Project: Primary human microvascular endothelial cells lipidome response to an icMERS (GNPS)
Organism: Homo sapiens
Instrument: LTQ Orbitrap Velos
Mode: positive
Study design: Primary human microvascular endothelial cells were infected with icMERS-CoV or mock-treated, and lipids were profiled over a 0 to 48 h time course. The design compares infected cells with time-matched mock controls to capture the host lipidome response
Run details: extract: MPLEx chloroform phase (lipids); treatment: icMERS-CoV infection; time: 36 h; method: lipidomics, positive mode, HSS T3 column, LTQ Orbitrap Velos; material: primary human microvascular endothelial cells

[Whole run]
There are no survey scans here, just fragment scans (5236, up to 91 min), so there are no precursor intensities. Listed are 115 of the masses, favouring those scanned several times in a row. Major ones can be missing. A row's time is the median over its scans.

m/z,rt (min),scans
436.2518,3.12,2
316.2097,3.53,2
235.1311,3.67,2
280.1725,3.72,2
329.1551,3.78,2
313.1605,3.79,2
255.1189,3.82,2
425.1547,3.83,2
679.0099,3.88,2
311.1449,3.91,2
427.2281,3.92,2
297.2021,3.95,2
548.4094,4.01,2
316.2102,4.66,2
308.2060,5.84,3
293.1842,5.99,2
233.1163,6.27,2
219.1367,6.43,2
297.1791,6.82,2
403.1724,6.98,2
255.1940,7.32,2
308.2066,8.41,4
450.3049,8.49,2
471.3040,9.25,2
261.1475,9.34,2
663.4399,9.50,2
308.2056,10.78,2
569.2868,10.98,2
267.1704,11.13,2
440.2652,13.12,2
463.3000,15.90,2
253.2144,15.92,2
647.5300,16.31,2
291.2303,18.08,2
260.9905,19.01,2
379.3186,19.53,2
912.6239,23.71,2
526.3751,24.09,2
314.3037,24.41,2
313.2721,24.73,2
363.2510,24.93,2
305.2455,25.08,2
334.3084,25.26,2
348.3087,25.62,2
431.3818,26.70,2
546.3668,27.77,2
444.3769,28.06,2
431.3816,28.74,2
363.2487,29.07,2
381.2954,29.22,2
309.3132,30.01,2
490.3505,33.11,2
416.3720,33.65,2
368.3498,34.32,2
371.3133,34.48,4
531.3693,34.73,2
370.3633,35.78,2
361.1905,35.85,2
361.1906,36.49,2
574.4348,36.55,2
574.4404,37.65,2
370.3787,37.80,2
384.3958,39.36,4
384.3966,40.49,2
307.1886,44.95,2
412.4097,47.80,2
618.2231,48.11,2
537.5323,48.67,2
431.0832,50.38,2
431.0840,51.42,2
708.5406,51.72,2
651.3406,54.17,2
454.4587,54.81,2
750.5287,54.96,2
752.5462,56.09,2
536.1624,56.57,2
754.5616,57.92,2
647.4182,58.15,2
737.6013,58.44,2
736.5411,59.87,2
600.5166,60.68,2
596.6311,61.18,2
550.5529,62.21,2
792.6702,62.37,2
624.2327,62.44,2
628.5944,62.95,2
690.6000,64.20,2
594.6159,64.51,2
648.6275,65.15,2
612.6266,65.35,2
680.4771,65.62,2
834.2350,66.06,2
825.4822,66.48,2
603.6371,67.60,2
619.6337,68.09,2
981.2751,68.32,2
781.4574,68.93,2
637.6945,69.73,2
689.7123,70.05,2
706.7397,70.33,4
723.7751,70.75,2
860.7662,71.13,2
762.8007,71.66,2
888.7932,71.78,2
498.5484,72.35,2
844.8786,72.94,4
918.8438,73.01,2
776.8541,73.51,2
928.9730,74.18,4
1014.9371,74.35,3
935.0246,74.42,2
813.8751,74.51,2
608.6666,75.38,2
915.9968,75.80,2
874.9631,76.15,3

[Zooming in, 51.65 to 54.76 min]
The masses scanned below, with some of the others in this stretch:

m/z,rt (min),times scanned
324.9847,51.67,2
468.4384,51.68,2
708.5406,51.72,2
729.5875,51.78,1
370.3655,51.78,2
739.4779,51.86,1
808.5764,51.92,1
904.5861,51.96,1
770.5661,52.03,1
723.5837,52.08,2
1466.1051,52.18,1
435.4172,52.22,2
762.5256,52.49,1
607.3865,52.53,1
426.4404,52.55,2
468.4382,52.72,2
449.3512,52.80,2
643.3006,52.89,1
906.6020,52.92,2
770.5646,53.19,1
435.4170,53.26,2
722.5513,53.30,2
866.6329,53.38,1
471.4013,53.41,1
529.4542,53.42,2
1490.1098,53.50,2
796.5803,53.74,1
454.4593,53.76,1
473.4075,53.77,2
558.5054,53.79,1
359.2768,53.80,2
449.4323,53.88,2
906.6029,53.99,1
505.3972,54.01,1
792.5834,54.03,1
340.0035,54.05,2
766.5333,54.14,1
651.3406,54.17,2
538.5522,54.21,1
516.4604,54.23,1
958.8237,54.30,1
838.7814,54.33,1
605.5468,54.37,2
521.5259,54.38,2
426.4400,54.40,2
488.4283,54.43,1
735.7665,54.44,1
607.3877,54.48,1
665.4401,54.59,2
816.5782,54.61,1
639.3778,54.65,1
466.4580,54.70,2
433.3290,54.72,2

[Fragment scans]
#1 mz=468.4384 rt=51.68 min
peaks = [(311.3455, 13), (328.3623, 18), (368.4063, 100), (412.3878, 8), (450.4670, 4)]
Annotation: Ion formula C29H58NO3+; adduct and structure open. A better scan would help confirm this.

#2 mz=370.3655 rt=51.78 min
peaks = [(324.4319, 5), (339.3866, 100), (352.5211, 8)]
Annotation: Ion formula C23H48NO2+; adduct and structure open. A better scan would help confirm this.

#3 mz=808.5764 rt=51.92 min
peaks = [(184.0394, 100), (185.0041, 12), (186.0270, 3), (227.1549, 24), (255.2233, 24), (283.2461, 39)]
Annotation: Tentatively the lipid PC 38:5 (C46H82NO8P, [M+H]+). A better scan would help confirm this. Confidence 0.51.
Assigned peaks: 184.0394 = C11H6NO2+

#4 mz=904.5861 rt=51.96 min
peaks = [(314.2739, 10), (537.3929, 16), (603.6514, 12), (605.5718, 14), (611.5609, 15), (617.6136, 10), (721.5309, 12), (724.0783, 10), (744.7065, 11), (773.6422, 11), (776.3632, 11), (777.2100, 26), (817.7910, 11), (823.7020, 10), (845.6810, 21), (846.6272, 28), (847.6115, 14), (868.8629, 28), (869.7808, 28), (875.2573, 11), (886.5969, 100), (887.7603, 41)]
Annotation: Best ion formula, uncertain: C47H87NO13P+. Some main peaks are unassigned, so the spectrum may be mixed.

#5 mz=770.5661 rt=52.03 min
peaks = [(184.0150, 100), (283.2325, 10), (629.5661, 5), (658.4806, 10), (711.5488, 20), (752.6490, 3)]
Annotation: Tentatively the lipid PE 38:3 (C43H80NO8P, [M+H]+). Confidence 0.57.
Assigned peaks: 184.0150 = C7H7NO3P+ | 658.4806 = C36H69NO7P+

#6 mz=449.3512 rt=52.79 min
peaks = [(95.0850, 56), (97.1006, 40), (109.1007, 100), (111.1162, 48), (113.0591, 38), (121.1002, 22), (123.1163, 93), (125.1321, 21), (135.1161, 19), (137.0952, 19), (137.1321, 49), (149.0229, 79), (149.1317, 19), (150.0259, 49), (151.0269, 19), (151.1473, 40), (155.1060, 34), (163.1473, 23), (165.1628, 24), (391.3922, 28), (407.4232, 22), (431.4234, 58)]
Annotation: Low-mass fragments fit 165.1628 C12H21+, 163.1473 C12H19+, 151.1473 C11H19+, 149.1317 C11H17+, 137.1321 C10H17+, 135.1161 C10H15+, 125.1321 C9H17+, 123.1163 C9H15+, 121.1002 C9H13+, 111.1162 C8H15+, 109.1007 C8H13+, 97.1006 C7H13+, 95.0850 C7H11+. No confident formula. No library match.

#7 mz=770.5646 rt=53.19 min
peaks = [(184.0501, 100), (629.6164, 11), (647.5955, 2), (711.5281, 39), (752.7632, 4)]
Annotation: Best ion formula, uncertain: C43H81NO8P+. Confidence 0.66.
Assigned peaks: 184.0501 = C12H8O2+• | 711.5281 = C41H76O7P+

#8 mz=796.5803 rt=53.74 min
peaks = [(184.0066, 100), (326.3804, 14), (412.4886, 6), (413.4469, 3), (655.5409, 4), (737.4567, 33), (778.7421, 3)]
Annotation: Best ion formula, uncertain: C45H83NO8P+. A better scan would help confirm this. Confidence 0.83.
Assigned peaks: 655.5409 = C39H76O5P+

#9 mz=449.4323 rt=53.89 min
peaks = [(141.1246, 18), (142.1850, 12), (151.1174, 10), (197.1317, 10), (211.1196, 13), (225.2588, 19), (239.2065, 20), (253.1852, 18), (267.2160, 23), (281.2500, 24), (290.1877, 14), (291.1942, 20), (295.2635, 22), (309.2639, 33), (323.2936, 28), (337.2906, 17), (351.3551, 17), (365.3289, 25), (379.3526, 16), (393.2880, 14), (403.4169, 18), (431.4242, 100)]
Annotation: Tentatively the lipid FA 30:2 (C30H56O2, [M+H]+). Some main peaks are unassigned, so the spectrum may be mixed.

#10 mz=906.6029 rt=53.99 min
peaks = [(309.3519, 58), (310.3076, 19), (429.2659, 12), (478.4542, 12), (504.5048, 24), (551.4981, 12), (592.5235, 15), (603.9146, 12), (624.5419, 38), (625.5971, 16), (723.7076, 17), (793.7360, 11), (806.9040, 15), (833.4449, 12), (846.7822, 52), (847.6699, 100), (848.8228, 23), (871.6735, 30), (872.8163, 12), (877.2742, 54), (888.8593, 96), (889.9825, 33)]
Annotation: Best ion formula, uncertain: C47H89NO13P+. A better scan would help confirm this. Some main peaks are unassigned, so the spectrum may be mixed.

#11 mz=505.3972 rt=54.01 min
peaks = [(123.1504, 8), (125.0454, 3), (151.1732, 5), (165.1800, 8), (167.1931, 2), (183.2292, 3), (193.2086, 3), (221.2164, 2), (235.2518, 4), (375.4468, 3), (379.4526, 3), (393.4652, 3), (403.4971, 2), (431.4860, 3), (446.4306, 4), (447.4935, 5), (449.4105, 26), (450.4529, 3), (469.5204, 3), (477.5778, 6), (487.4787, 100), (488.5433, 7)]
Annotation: Best ion formula, uncertain: C30H53N2O4+. A better scan would help confirm this.

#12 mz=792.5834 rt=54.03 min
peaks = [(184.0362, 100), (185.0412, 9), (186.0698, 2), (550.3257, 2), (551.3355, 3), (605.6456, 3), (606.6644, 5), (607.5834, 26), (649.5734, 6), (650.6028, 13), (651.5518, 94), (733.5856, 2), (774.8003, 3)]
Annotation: Best ion formula, uncertain: C46H83NO7P+. A better scan would help confirm this.

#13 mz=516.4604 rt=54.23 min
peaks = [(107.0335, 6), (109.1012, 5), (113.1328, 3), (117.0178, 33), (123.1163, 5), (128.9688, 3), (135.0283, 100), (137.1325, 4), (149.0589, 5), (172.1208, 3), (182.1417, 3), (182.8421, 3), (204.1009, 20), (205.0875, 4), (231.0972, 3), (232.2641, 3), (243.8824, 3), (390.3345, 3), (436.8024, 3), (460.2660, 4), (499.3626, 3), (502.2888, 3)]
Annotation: Best ion formula, uncertain: C30H62NO5+. A better scan would help confirm this. Confidence 0.70.
Assigned peaks: 107.0335 = C3H7O4+ | 109.1012 = C8H13+ | 117.0178 = C4H5O4+ | 123.1163 = C9H15+ | 135.0283 = C4H7O5+ | 149.0589 = C9H9O2+

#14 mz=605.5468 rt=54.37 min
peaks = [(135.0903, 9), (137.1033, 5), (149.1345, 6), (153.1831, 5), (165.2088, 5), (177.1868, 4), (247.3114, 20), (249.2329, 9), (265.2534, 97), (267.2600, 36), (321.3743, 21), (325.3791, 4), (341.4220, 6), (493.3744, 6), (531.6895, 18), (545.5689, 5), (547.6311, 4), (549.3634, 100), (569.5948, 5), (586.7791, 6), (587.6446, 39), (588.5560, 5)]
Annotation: Best ion formula, uncertain: C39H73O4+.

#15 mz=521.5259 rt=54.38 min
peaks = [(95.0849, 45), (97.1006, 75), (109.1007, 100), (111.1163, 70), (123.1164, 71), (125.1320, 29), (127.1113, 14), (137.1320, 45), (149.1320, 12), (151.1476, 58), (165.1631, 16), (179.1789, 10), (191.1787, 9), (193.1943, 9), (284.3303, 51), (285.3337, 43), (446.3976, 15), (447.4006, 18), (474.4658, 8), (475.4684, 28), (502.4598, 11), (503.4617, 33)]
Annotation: Best ion formula, uncertain: C35H69O2+. A better scan would help confirm this. Confidence 0.77.
Assigned peaks: 95.0849 = C7H11+ | 97.1006 = C7H13+ | 109.1007 = C8H13+ | 111.1163 = C8H15+ | 123.1164 = C9H15+ | 125.1320 = C9H17+ | 127.1113 = C8H15O+ | 137.1320 = C10H17+ | 149.1320 = C11H17+ | 151.1476 = C11H19+ | 165.1631 = C12H21+ | 179.1789 = C13H23+ | 191.1787 = C14H23+ | 193.1943 = C14H25+

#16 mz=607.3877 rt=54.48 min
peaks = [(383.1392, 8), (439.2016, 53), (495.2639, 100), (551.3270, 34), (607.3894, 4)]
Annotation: Likely formula C38H55O4P ([M+H]+, ion C38H56O4P+). Confidence 0.88.
Assigned peaks: 383.1392 = C22H24O4P+ | 439.2016 = C26H32O4P+ | 495.2639 = C30H40O4P+ | 551.3270 = C34H48O4P+ | 607.3894 = C38H56O4P+ (precursor)
Structure candidates for C38H55O4P [M+H]+, most likely first: CC(C)(C)c1ccc(OP(=O)(Oc2ccc(C(C)(C)C)cc2C(C)(C)C)Oc2ccc(C(C)(C)C)cc2C(C)(C)C)cc1 (in silico) 0.16 | (2-tert-butylphenyl) bis(2,4-ditert-butylphenyl) phosphate, CC(C)(C)c1ccc(OP(=O)(Oc2ccccc2C(C)(C)C)Oc2ccc(C(C)(C)C)cc2C(C)(C)C)c(C(C)(C)C)c1 0.04 | not listed 0.80

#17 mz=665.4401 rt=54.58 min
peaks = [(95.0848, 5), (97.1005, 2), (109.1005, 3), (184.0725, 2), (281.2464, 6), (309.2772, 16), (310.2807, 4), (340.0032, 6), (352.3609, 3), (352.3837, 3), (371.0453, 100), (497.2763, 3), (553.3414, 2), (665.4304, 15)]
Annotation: Best ion formula, uncertain: C39H58FN4O4+. A better scan would help confirm this. Some main peaks are unassigned, so the spectrum may be mixed.

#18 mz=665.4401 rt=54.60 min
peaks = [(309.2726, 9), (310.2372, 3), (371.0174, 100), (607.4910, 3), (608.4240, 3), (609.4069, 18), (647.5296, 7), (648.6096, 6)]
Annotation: Best ion formula, uncertain: C39H58FN4O4+. Some main peaks are unassigned, so the spectrum may be mixed.

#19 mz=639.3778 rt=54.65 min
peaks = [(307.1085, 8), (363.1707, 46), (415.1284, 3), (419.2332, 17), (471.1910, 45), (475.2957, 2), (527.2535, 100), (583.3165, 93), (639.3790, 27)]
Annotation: Neutral losses: C4H8 to 583.3165. Formula candidates: C38H56O6P+, score 0.36. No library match.

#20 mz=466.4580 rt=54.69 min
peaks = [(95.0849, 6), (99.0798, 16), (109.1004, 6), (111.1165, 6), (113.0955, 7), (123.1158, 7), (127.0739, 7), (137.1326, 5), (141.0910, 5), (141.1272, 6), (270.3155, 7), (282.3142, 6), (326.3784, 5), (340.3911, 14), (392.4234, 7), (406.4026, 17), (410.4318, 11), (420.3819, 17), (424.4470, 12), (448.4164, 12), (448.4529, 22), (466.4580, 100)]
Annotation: Best ion formula, uncertain: C30H60NO2+. A better scan would help confirm this. Confidence 0.72.
Assigned peaks: 95.0849 = C7H11+ | 99.0798 = C6H11O+ | 109.1004 = C8H13+ | 111.1165 = C8H15+ | 113.0955 = C7H13O+ | 123.1158 = C9H15+ | 127.0739 = C7H11O2+ | 137.1326 = C10H17+ | 141.0910 = C8H13O2+ | 141.1272 = C9H17O+ | 270.3155 = C18H40N+ | 282.3142 = C19H40N+ | 326.3784 = C22H48N+ | 340.3911 = C23H50N+ | 392.4234 = C27H54N+ | 406.4026 = C27H52NO+ | 410.4318 = C27H56NO+ | 424.4470 = C28H58NO+ | 466.4580 = C30H60NO2+ (precursor)

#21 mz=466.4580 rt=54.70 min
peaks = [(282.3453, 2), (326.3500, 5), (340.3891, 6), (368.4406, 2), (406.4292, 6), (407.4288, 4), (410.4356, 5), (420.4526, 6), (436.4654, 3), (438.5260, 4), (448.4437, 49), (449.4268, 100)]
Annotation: Best ion formula, uncertain: C30H60NO2+.

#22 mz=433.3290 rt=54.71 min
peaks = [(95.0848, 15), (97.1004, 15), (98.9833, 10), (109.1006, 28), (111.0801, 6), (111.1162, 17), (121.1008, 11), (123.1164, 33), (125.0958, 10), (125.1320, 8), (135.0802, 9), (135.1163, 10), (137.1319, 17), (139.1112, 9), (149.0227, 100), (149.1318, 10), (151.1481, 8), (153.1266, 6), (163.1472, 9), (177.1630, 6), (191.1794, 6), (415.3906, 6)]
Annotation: Likely formula C27H44O4 ([M+H]+, ion C27H45O4+). Confidence 0.82.
Assigned peaks: 95.0848 = C7H11+ | 97.1004 = C7H13+ | 109.1006 = C8H13+ | 111.0801 = C7H11O+ | 111.1162 = C8H15+ | 121.1008 = C9H13+ | 123.1164 = C9H15+ | 125.0958 = C8H13O+ | 125.1320 = C9H17+ | 135.0802 = C9H11O+ | 135.1163 = C10H15+ | 137.1319 = C10H17+ | 139.1112 = C9H15O+ | 149.0227 = C8H5O3+ | 149.1318 = C11H17+ | 151.1481 = C11H19+ | 153.1266 = C10H17O+ | 163.1472 = C12H19+ | 177.1630 = C13H21+ | 191.1794 = C14H23+

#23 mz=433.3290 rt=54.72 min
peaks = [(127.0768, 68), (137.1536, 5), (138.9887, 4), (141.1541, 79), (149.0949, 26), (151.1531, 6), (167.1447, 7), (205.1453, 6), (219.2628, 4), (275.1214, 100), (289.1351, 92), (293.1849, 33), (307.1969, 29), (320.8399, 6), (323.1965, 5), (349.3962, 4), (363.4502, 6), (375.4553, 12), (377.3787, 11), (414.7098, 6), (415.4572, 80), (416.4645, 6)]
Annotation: Best ion formula, uncertain: C27H45O4+. Some main peaks are unassigned, so the spectrum may be mixed.

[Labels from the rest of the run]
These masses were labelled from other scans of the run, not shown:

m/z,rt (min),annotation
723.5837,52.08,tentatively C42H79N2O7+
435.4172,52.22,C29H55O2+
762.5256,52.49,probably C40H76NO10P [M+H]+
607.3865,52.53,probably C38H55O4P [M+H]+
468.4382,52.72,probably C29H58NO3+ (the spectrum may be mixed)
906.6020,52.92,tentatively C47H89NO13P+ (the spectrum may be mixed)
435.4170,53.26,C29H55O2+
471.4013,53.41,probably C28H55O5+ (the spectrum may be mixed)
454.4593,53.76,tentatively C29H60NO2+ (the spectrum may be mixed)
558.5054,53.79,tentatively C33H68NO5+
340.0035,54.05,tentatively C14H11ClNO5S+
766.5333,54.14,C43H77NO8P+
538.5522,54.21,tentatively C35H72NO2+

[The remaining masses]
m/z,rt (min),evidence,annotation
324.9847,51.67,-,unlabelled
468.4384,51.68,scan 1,probably C29H58NO3+
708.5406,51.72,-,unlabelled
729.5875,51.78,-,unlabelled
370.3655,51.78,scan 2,probably C23H48NO2+
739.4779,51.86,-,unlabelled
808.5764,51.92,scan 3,"tentatively PC 38:5, C46H82NO8P [M+H]+"
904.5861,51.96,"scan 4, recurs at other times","tentatively C47H87NO13P+ (the spectrum may be mixed) (perhaps background, or a peak's tail)"
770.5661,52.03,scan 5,"tentatively PE 38:3, C43H80NO8P [M+H]+"
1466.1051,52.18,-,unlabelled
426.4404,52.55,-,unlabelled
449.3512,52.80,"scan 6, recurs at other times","unlabelled (perhaps background, or a peak's tail)"
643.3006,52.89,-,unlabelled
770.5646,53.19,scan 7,tentatively C43H81NO8P+
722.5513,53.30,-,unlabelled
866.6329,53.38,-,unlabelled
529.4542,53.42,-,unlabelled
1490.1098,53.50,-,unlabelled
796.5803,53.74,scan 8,tentatively C45H83NO8P+
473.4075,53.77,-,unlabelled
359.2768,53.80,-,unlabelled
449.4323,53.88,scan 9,"tentatively FA 30:2, C30H56O2 [M+H]+ (the spectrum may be mixed)"
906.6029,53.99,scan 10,tentatively C47H89NO13P+ (the spectrum may be mixed)
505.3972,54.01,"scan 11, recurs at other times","tentatively C30H53N2O4+ (perhaps background, or a peak's tail)"
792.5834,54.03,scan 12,tentatively C46H83NO7P+
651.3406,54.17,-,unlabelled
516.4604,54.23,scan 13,tentatively C30H62NO5+
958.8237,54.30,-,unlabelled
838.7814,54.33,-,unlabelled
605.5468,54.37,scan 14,tentatively C39H73O4+
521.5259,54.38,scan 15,tentatively C35H69O2+
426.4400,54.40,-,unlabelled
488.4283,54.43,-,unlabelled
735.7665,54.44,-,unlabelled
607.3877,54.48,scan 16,probably C38H55O4P [M+H]+
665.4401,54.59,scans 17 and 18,tentatively C39H58FN4O4+ (the spectrum may be mixed)
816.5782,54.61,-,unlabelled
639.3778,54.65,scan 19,unlabelled
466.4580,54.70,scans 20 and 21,tentatively C30H60NO2+
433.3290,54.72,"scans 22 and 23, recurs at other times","probably C27H44O4 [M+H]+ (perhaps background, or a peak's tail)"